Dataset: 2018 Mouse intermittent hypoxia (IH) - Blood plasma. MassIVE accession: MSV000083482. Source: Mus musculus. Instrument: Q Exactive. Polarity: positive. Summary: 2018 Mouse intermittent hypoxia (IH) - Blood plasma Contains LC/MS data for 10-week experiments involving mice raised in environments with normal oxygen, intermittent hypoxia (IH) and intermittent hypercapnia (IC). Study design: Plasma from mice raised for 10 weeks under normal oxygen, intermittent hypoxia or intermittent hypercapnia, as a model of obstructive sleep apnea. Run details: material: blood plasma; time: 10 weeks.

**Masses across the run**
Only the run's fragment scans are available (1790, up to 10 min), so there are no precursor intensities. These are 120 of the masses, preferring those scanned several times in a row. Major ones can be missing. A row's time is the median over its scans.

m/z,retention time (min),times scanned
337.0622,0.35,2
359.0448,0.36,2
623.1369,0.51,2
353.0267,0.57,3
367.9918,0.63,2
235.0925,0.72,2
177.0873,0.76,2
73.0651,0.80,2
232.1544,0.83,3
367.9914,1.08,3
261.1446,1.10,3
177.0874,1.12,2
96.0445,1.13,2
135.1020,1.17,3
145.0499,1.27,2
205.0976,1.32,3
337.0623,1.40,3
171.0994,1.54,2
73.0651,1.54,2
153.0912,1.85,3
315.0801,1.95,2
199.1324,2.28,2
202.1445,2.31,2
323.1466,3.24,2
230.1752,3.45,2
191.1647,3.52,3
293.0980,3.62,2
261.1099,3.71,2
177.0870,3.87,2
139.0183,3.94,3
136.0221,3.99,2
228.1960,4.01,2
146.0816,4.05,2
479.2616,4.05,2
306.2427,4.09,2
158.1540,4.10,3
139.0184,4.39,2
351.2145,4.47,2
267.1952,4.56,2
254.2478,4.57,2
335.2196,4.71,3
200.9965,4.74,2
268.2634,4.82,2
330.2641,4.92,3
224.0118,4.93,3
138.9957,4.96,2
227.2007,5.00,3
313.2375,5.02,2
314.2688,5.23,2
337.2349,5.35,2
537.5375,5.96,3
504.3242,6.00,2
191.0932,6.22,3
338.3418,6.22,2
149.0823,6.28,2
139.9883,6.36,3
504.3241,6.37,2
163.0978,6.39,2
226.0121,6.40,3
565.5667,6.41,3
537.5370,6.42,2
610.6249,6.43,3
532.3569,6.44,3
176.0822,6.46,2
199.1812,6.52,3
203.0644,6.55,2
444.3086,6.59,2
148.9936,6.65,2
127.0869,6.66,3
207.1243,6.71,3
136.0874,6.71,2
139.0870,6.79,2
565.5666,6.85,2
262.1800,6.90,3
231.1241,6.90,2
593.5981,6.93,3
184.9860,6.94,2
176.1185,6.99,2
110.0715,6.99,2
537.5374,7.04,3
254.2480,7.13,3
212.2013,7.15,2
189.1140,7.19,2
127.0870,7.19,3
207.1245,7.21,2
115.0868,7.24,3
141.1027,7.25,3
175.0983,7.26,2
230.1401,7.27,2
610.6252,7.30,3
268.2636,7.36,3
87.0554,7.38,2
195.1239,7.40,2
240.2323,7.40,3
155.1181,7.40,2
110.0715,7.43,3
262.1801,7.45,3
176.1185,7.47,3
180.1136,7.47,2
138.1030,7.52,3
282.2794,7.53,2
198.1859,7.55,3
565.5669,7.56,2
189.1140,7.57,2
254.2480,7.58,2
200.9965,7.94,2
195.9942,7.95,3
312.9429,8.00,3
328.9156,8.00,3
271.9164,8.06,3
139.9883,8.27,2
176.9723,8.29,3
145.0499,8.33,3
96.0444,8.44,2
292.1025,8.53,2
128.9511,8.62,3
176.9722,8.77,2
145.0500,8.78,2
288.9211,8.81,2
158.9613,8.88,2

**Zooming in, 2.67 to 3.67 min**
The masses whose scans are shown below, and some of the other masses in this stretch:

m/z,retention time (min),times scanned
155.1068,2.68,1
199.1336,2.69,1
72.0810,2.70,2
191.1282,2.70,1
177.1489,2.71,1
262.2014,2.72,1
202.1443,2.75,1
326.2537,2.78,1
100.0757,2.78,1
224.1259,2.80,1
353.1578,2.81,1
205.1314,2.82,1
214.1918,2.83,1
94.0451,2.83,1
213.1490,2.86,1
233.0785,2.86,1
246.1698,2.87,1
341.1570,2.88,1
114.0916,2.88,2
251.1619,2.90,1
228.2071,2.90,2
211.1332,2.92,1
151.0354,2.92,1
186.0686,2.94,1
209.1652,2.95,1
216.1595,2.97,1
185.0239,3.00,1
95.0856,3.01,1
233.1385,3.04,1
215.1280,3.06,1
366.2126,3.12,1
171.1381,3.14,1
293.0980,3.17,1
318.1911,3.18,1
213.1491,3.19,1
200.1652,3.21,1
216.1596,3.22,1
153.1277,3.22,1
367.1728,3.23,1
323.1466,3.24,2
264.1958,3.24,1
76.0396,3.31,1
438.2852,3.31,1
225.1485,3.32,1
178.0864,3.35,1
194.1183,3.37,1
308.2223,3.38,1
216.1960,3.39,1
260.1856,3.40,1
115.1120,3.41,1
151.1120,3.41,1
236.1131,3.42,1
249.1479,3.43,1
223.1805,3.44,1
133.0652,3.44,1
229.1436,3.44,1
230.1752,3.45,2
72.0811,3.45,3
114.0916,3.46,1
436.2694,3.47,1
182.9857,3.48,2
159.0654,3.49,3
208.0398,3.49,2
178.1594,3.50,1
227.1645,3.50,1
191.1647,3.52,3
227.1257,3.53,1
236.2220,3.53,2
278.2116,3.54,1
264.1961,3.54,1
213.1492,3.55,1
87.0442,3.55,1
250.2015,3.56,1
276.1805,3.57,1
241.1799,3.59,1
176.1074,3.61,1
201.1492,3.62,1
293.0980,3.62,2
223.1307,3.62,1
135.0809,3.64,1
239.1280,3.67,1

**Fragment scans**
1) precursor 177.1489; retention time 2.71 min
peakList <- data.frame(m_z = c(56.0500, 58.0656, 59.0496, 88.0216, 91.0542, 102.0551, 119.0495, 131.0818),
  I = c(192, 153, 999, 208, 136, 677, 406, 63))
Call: Likely formula C9H20O3 ([M+H]+, ion C9H21O3+). Much of the strong signal is not assigned to this ion.

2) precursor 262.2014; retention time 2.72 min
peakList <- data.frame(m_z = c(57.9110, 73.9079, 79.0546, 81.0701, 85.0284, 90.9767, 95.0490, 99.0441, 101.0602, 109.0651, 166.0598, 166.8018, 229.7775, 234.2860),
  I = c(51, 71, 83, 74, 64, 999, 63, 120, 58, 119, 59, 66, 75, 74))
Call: Small ions: 101.0602 C5H9O2+.

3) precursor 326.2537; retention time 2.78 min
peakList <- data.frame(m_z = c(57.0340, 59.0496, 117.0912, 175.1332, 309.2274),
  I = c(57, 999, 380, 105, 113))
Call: [M+NH4]+ of C15H32O6, probably PPG (5), CC(O)COC(C)COC(C)COC(C)COC(C)CO. Estimated probability 0.71. Class: Organooxygen compounds.
Peaks: 57.0340 C3H5O+ | 59.0496 C3H7O+ | 117.0912 C6H13O2+ | 175.1332 C9H19O3+ | 309.2274 C15H33O6+ (NH3 lost)
Chance of each structure for C15H32O6 [M+NH4]+: PPG (5), CC(O)COC(C)COC(C)COC(C)COC(C)CO (71%) | OCCCOCCCOCCCOCCCOCCCO (9%) | CC(O)COCC(C)OC(C)COCC(C)OC(C)CO (3%) | not listed (17%)

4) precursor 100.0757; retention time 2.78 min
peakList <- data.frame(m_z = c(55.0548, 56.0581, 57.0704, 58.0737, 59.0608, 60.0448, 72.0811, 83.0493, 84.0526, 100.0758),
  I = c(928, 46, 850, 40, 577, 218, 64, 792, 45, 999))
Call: Composition C5H10NO+; not identified further. Estimated probability 1.00.
Peaks: 55.0548 C4H7+ (CH3NO lost) | 57.0704 C4H9+ (HNCO lost) | 60.0448 C2H6NO+ (C3H4 lost) | 72.0811 C4H10N+ (CO lost) | 83.0493 C5H7O+ (NH3 lost) | 100.0758 C5H10NO+ (precursor)

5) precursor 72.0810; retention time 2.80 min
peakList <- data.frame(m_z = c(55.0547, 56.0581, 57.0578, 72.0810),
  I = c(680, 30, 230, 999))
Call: Likely formula C4H9N ([M+H]+, ion C4H10N+). Estimated probability 0.87.
Peaks: 55.0547 C4H7+ (NH3 lost) | 72.0810 C4H10N+ (precursor)

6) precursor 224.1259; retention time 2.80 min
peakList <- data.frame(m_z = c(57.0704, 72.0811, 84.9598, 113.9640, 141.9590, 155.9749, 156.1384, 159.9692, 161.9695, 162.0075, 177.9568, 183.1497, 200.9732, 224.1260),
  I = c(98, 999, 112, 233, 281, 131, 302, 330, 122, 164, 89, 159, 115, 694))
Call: Reads as inorganic or metal-containing ion. This scan alone may not settle the call. Estimated probability 0.78.

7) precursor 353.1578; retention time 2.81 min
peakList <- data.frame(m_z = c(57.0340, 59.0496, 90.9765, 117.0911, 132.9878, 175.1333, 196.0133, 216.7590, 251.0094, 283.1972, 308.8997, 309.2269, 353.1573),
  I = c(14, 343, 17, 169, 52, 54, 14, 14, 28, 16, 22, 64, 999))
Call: Small ions: 117.0911 C6H13O2+, 59.0496 C3H7O+.

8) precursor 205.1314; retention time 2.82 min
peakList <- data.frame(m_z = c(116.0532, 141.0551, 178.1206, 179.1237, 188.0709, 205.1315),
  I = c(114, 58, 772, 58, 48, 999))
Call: Composition C10H18N2NaO+; not identified further. Estimated probability 0.94.
Peaks: 178.1206 C9H17NNaO+ (HCN lost) | 205.1315 C10H18N2NaO+ (precursor)

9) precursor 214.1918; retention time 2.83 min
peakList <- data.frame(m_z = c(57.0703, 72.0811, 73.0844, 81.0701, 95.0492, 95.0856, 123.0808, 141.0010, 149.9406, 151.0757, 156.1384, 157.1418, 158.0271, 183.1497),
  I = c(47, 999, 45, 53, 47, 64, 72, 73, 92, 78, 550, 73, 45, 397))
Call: Ranked ion formulas (unconfirmed): C11H24N3O+, score 0.39. Losses from the precursor: CH5N to 183.1497. Small ions: 156.1384 C9H18NO+, 95.0856 C7H11+, 81.0701 C6H9+, 72.0811 C4H10N+.

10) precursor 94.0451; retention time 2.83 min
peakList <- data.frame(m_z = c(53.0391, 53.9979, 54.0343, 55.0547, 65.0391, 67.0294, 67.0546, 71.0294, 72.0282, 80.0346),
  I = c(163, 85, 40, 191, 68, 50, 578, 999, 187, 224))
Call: Unknown.

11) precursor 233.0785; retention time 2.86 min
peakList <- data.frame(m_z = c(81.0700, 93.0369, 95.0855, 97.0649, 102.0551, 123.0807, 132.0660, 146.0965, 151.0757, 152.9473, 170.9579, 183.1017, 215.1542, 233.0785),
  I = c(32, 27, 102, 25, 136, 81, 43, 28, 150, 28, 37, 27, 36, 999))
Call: Tentatively COc1ccc(CCC(=O)O)cc1OC or a related isomer (C11H14O4, [M+Na]+). Estimated probability 0.53.
Peaks: 81.0700 C6H9+ | 95.0855 C7H11+ | 97.0649 C6H9O+ | 123.0807 C8H11O+ | 151.0757 C9H11O2+ (C2H3NaO2 lost) | 233.0785 C11H14NaO4+ (precursor)
Chance of each structure for C11H14O4 [M+Na]+: COc1ccc(CCC(=O)O)cc1OC (11%) | not listed (89%)

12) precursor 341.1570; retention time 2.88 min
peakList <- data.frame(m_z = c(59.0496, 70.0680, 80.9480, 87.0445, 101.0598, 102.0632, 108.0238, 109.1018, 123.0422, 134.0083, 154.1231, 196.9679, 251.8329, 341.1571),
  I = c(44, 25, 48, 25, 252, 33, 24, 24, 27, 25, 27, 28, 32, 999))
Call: Ion formula probably C15H26NaO7+. This ion alone may not settle the call. Estimated probability 0.58.
Peaks: 59.0496 C3H7O+ | 87.0445 C4H7O2+ | 101.0598 C5H9O2+ | 109.1018 C8H13+ | 123.0422 C5H8NaO2+ | 341.1571 C15H26NaO7+ (precursor)

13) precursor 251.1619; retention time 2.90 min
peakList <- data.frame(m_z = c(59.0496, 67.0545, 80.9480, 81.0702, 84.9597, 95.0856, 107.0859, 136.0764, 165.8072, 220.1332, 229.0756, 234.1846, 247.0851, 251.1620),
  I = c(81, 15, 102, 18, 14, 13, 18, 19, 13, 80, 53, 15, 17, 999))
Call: Small ions: 95.0856 C7H11+, 81.0702 C6H9+, 67.0545 C5H7+, 59.0496 C3H7O+.

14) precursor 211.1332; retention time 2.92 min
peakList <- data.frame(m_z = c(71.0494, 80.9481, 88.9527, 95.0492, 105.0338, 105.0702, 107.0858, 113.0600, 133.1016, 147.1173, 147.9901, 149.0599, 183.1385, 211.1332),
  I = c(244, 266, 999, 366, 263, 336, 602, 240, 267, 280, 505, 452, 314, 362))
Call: Likely formula C12H18O3 ([M+H]+, ion C12H19O3+). Estimated probability 0.85.
Peaks: 71.0494 C4H7O+ | 95.0492 C6H7O+ | 105.0338 C7H5O+ | 105.0702 C8H9+ | 107.0858 C8H11+ | 113.0600 C6H9O2+ (C6H10O lost) | 133.1016 C10H13+ (C2H6O3 lost) | 147.1173 C11H15+ (CH2O2 + H2O lost) | 149.0599 C9H9O2+ | 183.1385 C11H19O2+ (CO lost) | 211.1332 C12H19O3+ (precursor)
Chance of each structure for C12H18O3 [M+H]+: Jasmonic acid, CCC=CCC1C(=O)CCC1CC(=O)O (46%) | (3,7-dimethyl-8-oxoocta-4,6-dienyl) acetate, CC(=O)OCCC(C)C=CC=C(C)C=O (4%) | [(2E,5Z,7E)-9-hydroxy-7-methylnona-2,5,7-trienyl] acetate, CC(=O)OCC=CCC=CC(C)=CCO (3%) | not listed (47%)

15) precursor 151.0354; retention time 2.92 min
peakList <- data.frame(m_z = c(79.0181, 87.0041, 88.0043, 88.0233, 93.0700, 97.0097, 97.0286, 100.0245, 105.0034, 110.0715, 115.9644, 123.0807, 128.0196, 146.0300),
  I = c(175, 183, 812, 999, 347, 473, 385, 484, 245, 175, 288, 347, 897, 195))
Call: Small ions: 97.0286 C5H5O2+.

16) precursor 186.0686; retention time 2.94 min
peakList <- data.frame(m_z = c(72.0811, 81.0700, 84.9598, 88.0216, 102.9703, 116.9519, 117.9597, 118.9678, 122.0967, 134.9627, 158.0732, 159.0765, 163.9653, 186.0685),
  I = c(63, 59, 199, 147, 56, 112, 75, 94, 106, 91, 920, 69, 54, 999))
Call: Losses from the precursor: CO to 158.0732. Small ions: 122.0967 C8H12N+, 81.0700 C6H9+, 72.0811 C4H10N+.

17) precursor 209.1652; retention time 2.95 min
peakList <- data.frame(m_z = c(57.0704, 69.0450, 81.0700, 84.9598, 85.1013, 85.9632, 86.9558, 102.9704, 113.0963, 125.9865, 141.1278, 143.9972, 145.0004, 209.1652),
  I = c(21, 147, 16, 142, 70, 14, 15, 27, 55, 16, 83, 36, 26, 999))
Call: Tentatively 1-imidazol-1-ylnonan-3-one, CCCCCCC(=O)CCn1ccnc1 (C12H20N2O, [M+H]+). Estimated probability 0.55.
Peaks: 57.0704 C4H9+ | 69.0450 C3H5N2+ | 81.0700 C6H9+ | 85.1013 C6H13+ | 113.0963 C7H13O+ (C5H8N2 lost) | 141.1278 C9H17O+ (C3H4N2 lost) | 209.1652 C12H21N2O+ (precursor)
Chance of each structure for C12H20N2O [M+H]+: 1-imidazol-1-ylnonan-3-one, CCCCCCC(=O)CCn1ccnc1 (55%) | not listed (45%)

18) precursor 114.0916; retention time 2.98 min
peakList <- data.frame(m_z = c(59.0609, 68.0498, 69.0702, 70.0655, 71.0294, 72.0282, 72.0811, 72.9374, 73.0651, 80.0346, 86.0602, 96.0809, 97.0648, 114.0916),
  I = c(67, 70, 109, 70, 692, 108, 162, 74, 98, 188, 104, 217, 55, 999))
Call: Likely formula C6H11NO ([M+H]+, ion C6H12NO+).

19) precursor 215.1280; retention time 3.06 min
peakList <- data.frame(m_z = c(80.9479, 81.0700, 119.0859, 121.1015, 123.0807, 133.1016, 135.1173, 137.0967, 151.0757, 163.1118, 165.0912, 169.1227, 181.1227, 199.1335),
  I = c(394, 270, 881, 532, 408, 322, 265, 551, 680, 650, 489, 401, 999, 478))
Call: Composition C11H19O4+; not identified further. Estimated probability 0.95.
Peaks: 81.0700 C6H9+ | 119.0859 C9H11+ | 121.1015 C9H13+ (C2H6O4 lost) | 123.0807 C8H11O+ (C3H8O3 lost) | 133.1016 C10H13+ | 135.1173 C10H15+ (CH4O4 lost) | 137.0967 C9H13O+ (C2H6O3 lost) | 151.0757 C9H11O2+ | 165.0912 C10H13O2+ | 169.1227 C10H17O2+ (CH2O2 lost)

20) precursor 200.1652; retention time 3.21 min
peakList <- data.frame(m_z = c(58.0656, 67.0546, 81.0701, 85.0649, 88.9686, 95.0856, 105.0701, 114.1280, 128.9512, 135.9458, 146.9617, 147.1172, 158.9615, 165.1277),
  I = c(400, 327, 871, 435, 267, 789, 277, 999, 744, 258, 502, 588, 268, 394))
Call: Composition C11H22NO2+; not identified further. Estimated probability 0.96.
Peaks: 67.0546 C5H7+ | 81.0701 C6H9+ | 85.0649 C5H9O+ | 95.0856 C7H11+ | 105.0701 C8H9+ | 147.1172 C11H15+ (2 H2O + NH3 lost) | 165.1277 C11H17O+ (H2O + NH3 lost)

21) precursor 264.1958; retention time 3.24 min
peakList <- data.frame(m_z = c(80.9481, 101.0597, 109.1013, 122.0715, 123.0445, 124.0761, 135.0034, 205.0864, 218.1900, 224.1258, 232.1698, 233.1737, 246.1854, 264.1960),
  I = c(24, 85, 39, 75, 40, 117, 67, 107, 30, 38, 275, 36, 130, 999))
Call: Composition C16H26NO2+; not identified further. Estimated probability 0.95.
Peaks: 101.0597 C5H9O2+ | 109.1013 C8H13+ | 123.0445 C7H7O2+ | 124.0761 C7H10NO+ | 218.1900 C15H24N+ (CH2O2 lost) | 232.1698 C15H22NO+ (CH4O lost) | 246.1854 C16H24NO+ (H2O lost) | 264.1960 C16H26NO2+ (precursor)

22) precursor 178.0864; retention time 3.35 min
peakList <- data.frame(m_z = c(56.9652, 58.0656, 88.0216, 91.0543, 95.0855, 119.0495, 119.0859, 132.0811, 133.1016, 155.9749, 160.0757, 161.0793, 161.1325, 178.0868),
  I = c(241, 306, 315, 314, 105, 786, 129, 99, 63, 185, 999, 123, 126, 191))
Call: Likely formula C10H11NO2 ([M+H]+, ion C10H12NO2+). Estimated probability 0.83.
Peaks: 58.0656 C3H8N+ | 91.0543 C7H7+ (C3H5NO2 lost) | 95.0855 C7H11+ (C3HNO2 lost) | 119.0495 C8H7O+ (C2H5NO lost) | 119.0859 C9H11+ (CHNO2 lost) | 132.0811 C9H10N+ (CH2O2 lost) | 160.0757 C10H10NO+ (H2O lost) | 178.0868 C10H12NO2+ (precursor)
Chance of each structure for C10H11NO2 [M+H]+: 1,2-Dehydrosalsolinol, CC1=NCCc2cc(O)c(O)cc21 (9%) | CN1CC23CC1C=CC2=CC(=O)O3 (5%) | Cc1nc2cc(C)c(CO)cc2o1 (in silico) (3%) | not listed (83%)

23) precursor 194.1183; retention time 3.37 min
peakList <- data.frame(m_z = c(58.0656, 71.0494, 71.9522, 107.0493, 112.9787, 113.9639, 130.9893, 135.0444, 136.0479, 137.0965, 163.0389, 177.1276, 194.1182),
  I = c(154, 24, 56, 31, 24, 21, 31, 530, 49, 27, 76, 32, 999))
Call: Likely formula C11H16NO2 ([M]+, ion C11H16NO2+). Estimated probability 0.81.
Peaks: 58.0656 C3H8N+ | 71.0494 C4H7O+ | 107.0493 C7H7O+ (C4H9NO lost) | 135.0444 C8H7O2+ (C3H9N lost) | 137.0965 C9H13O+ (C2H3NO lost) | 194.1182 C11H16NO2+ (precursor)
Chance of each structure for C11H16NO2 [M]+: (4-carboxyphenyl)methyl-trimethylazanium, C[N+](C)(C)Cc1ccc(C(=O)O)cc1 (51%) | (3-carboxyphenyl)methyl-trimethylazanium, C[N+](C)(C)Cc1cccc(C(=O)O)c1 (6%) | not listed (43%)

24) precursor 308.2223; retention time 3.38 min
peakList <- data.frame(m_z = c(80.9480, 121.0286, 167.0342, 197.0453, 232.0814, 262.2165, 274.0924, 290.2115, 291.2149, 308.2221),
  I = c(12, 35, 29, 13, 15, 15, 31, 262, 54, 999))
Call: Likely formula C18H29NO3 ([M+H]+, ion C18H30NO3+). Estimated probability 0.95.
Peaks: 121.0286 C7H5O2+ | 262.2165 C17H28NO+ (CH2O2 lost) | 290.2115 C18H28NO2+ (H2O lost) | 308.2221 C18H30NO3+ (precursor)
Chance of each structure for C18H29NO3 [M+H]+: 1-hydroxy-12-(5-hydroxy-6-methylpyridin-2-yl)dodecan-6-one, Cc1nc(CCCCCCC(=O)CCCCCO)ccc1O (6%) | 12-(4-hydroxyanilino)dodecanoic acid, O=C(O)CCCCCCCCCCCNc1ccc(O)cc1 (4%) | O=C(O)CC1(CN2CC3(CCCCC3)CC2=O)CCCCC1 (3%) | not listed (87%)

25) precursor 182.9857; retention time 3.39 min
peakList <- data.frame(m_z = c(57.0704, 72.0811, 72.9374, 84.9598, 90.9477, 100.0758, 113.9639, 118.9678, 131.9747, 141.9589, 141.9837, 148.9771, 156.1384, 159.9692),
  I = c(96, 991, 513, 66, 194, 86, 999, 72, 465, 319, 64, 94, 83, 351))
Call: Probably not a sample metabolite as such: iron adduct ion, FeC5H7N2O2+. Estimated probability 0.82.

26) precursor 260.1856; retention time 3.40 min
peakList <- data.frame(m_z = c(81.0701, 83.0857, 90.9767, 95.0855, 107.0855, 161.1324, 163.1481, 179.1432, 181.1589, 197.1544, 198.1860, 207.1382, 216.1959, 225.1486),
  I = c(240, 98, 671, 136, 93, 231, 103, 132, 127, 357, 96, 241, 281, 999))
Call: Composition C13H26NO4+; not identified further. Estimated probability 1.00.
Peaks: 81.0701 C6H9+ | 83.0857 C6H11+ | 95.0855 C7H11+ | 107.0855 C8H11+ | 161.1324 C12H17+ | 163.1481 C12H19+ | 179.1432 C12H19O+ | 181.1589 C12H21O+ (CH5NO3 lost) | 197.1544 C12H21O2+ (CH5NO2 lost) | 198.1860 C12H24NO+ (CH2O3 lost) | 207.1382 C13H19O2+ (2 H2O + NH3 lost) | 216.1959 C12H26NO2+ (CO2 lost) | 225.1486 C13H21O3+ (H2O + NH3 lost)

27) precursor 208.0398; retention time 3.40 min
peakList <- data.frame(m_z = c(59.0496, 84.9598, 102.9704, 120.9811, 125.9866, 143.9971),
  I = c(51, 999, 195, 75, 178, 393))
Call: Probably not a sample metabolite as such: calcium adduct ion, CaC7H10N3O2+. Estimated probability 0.80.

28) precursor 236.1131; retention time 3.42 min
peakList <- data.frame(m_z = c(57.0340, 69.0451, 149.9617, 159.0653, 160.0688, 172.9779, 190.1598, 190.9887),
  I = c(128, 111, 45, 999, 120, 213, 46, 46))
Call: [M+NH4]+ of C9H14O6, probably triacetin, CC(=O)OCC(COC(C)=O)OC(C)=O. Estimated probability 0.81. Class: Glycerolipids.
Peaks: 57.0340 C3H5O+ | 159.0653 C7H11O4+ (C2H7NO2 lost)
Chance of each structure for C9H14O6 [M+NH4]+: triacetin, CC(=O)OCC(COC(C)=O)OC(C)=O (81%) | 1,1-diacetyloxypropan-2-yl acetate, CC(=O)OC(C)C(OC(C)=O)OC(C)=O (4%) | not listed (15%)

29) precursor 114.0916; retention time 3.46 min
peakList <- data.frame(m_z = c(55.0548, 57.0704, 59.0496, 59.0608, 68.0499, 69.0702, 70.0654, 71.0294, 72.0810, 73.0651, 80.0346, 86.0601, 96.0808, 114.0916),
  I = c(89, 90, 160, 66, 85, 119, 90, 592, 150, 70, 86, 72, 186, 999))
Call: Likely formula C6H11NO ([M+H]+, ion C6H12NO+). Estimated probability 0.75.
Peaks: 55.0548 C4H7+ (C2H5NO lost) | 57.0704 C4H9+ (C2H3NO lost) | 59.0496 C3H7O+ (C3H5N lost) | 68.0499 C4H6N+ (C2H6O lost) | 69.0702 C5H9+ (CH3NO lost) | 70.0654 C4H8N+ (C2H4O lost) | 72.0810 C4H10N+ (C2H2O lost) | 73.0651 C4H9O+ (C2H3N lost) | 86.0601 C4H8NO+ (C2H4 lost) | 96.0808 C6H10N+ (H2O lost) | 114.0916 C6H12NO+ (precursor)

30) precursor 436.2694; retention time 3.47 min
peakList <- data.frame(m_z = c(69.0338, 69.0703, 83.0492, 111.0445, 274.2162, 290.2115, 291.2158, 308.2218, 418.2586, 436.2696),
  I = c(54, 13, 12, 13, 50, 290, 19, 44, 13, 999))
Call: Composition C24H38NO6+; not identified further. Estimated probability 0.91.
Peaks: 69.0338 C4H5O+ | 69.0703 C5H9+ | 83.0492 C5H7O+ | 111.0445 C6H7O2+ | 274.2162 C18H28NO+ | 290.2115 C18H28NO2+ | 308.2218 C18H30NO3+ | 418.2586 C24H36NO5+ (H2O lost) | 436.2696 C24H38NO6+ (precursor)

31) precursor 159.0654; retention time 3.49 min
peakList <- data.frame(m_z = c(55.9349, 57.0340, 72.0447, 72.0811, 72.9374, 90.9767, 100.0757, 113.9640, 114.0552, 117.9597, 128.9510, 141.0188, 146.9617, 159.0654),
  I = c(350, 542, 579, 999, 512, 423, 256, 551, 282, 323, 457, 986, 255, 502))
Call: Composition C7H11O4+; not identified further. May be an in-source fragment. Much of the strong signal is not assigned to this ion.

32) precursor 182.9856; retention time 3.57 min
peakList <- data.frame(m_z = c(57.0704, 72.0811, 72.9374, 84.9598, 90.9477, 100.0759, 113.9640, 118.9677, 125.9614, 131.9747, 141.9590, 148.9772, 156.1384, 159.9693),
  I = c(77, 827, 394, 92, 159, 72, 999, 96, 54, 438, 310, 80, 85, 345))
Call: Probably not a sample metabolite as such: iron adduct ion, FeC5H7N2O2+. Estimated probability 0.82.

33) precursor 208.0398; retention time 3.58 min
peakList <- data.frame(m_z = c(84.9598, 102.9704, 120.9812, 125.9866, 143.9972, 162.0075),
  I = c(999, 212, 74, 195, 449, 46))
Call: Probably not a sample metabolite as such: calcium adduct ion, CaC7H10N3O2+. Estimated probability 0.80.

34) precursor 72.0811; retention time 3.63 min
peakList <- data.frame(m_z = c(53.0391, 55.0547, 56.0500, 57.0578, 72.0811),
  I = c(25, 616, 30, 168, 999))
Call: Composition C4H10N+; not identified further. Estimated probability 1.00.
Peaks: 55.0547 C4H7+ (NH3 lost) | 56.0500 C3H6N+ (CH4 lost) | 72.0811 C4H10N+ (precursor)

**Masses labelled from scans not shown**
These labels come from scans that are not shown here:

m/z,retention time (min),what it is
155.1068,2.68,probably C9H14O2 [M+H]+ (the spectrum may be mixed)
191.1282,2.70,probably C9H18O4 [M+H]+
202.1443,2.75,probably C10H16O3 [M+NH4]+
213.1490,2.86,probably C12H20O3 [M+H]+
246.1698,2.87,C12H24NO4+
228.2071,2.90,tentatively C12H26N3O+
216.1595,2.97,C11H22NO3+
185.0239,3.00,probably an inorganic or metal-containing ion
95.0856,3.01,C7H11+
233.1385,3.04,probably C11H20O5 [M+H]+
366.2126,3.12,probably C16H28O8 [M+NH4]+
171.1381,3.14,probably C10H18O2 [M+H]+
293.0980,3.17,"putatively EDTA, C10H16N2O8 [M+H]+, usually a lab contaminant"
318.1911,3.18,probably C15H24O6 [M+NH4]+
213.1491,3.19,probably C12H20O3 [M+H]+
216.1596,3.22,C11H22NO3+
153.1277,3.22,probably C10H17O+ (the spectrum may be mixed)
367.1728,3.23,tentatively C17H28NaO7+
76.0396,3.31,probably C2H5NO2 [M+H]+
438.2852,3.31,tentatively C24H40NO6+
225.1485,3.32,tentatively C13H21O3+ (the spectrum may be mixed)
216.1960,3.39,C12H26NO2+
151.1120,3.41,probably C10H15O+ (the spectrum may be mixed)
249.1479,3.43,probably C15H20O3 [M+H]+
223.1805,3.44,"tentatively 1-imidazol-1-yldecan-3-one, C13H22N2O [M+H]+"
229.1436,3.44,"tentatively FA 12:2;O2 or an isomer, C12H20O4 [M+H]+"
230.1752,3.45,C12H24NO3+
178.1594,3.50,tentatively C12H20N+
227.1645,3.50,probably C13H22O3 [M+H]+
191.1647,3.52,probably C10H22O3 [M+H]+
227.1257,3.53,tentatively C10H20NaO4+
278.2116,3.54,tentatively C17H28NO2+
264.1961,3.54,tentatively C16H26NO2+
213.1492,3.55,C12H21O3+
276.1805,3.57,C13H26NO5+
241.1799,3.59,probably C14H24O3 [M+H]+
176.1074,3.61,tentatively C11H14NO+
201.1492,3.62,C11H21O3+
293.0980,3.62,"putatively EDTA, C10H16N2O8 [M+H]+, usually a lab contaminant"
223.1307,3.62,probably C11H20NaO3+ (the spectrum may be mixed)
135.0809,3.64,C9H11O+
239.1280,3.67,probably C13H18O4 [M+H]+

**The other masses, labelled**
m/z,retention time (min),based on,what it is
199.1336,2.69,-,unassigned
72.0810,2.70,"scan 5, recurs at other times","probably C4H9N [M+H]+ (perhaps background, or a peak's tail)"
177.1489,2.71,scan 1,probably C9H20O3 [M+H]+ (the spectrum may be mixed)
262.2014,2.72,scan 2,unassigned
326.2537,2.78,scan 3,"likely PPG (5), C15H32O6 [M+NH4]+, usually a lab contaminant"
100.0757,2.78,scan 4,C5H10NO+
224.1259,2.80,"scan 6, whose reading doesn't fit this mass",unassigned
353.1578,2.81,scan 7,unassigned
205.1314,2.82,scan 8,C10H18N2NaO+
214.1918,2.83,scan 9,unassigned
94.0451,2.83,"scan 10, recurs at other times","unassigned (perhaps background, or a peak's tail)"
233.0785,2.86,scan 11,"tentatively COc1ccc(CCC(=O)O)cc1OC or an isomer, C11H14O4 [M+Na]+"
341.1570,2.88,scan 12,tentatively C15H26NaO7+
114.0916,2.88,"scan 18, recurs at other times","probably C6H11NO [M+H]+ (perhaps background, or a peak's tail)"
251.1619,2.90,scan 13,unassigned
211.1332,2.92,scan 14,probably C12H18O3 [M+H]+
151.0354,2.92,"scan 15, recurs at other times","unassigned (perhaps background, or a peak's tail)"
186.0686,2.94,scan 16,unassigned
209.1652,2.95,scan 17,"tentatively 1-imidazol-1-ylnonan-3-one, C12H20N2O [M+H]+"
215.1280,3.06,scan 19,C11H19O4+
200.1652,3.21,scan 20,C11H22NO2+
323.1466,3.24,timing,probably [M+Na]+ of the molecule that gives 318.1911 (C15H24O6)
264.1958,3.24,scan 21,C16H26NO2+
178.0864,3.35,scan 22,probably C10H11NO2 [M+H]+
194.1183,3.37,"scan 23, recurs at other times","probably C11H16NO2 [M]+ (perhaps background, or a peak's tail)"
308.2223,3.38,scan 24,probably C18H29NO3 [M+H]+
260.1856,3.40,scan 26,C13H26NO4+
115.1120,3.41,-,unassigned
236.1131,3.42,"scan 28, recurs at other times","likely triacetin, C9H14O6 [M+NH4]+ (perhaps background, or a peak's tail)"
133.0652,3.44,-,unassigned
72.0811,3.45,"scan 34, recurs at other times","C4H10N+ (perhaps background, or a peak's tail)"
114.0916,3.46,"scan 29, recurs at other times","probably C6H11NO [M+H]+ (perhaps background, or a peak's tail)"
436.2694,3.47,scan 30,C24H38NO6+
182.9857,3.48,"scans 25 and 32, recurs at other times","probably an iron adduct ion (perhaps background, or a peak's tail)"
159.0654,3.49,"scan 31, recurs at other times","probably C7H11O4+ (the spectrum may be mixed) (perhaps background, or a peak's tail)"
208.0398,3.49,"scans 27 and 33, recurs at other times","probably a calcium adduct ion (perhaps background, or a peak's tail)"
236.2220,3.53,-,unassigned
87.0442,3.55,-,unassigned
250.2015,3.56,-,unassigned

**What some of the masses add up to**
- At 3.18 min, 2 masses probably come from one molecule, C15H24O6: 318.1911 [M+NH4]+ and 323.1466 [M+Na]+.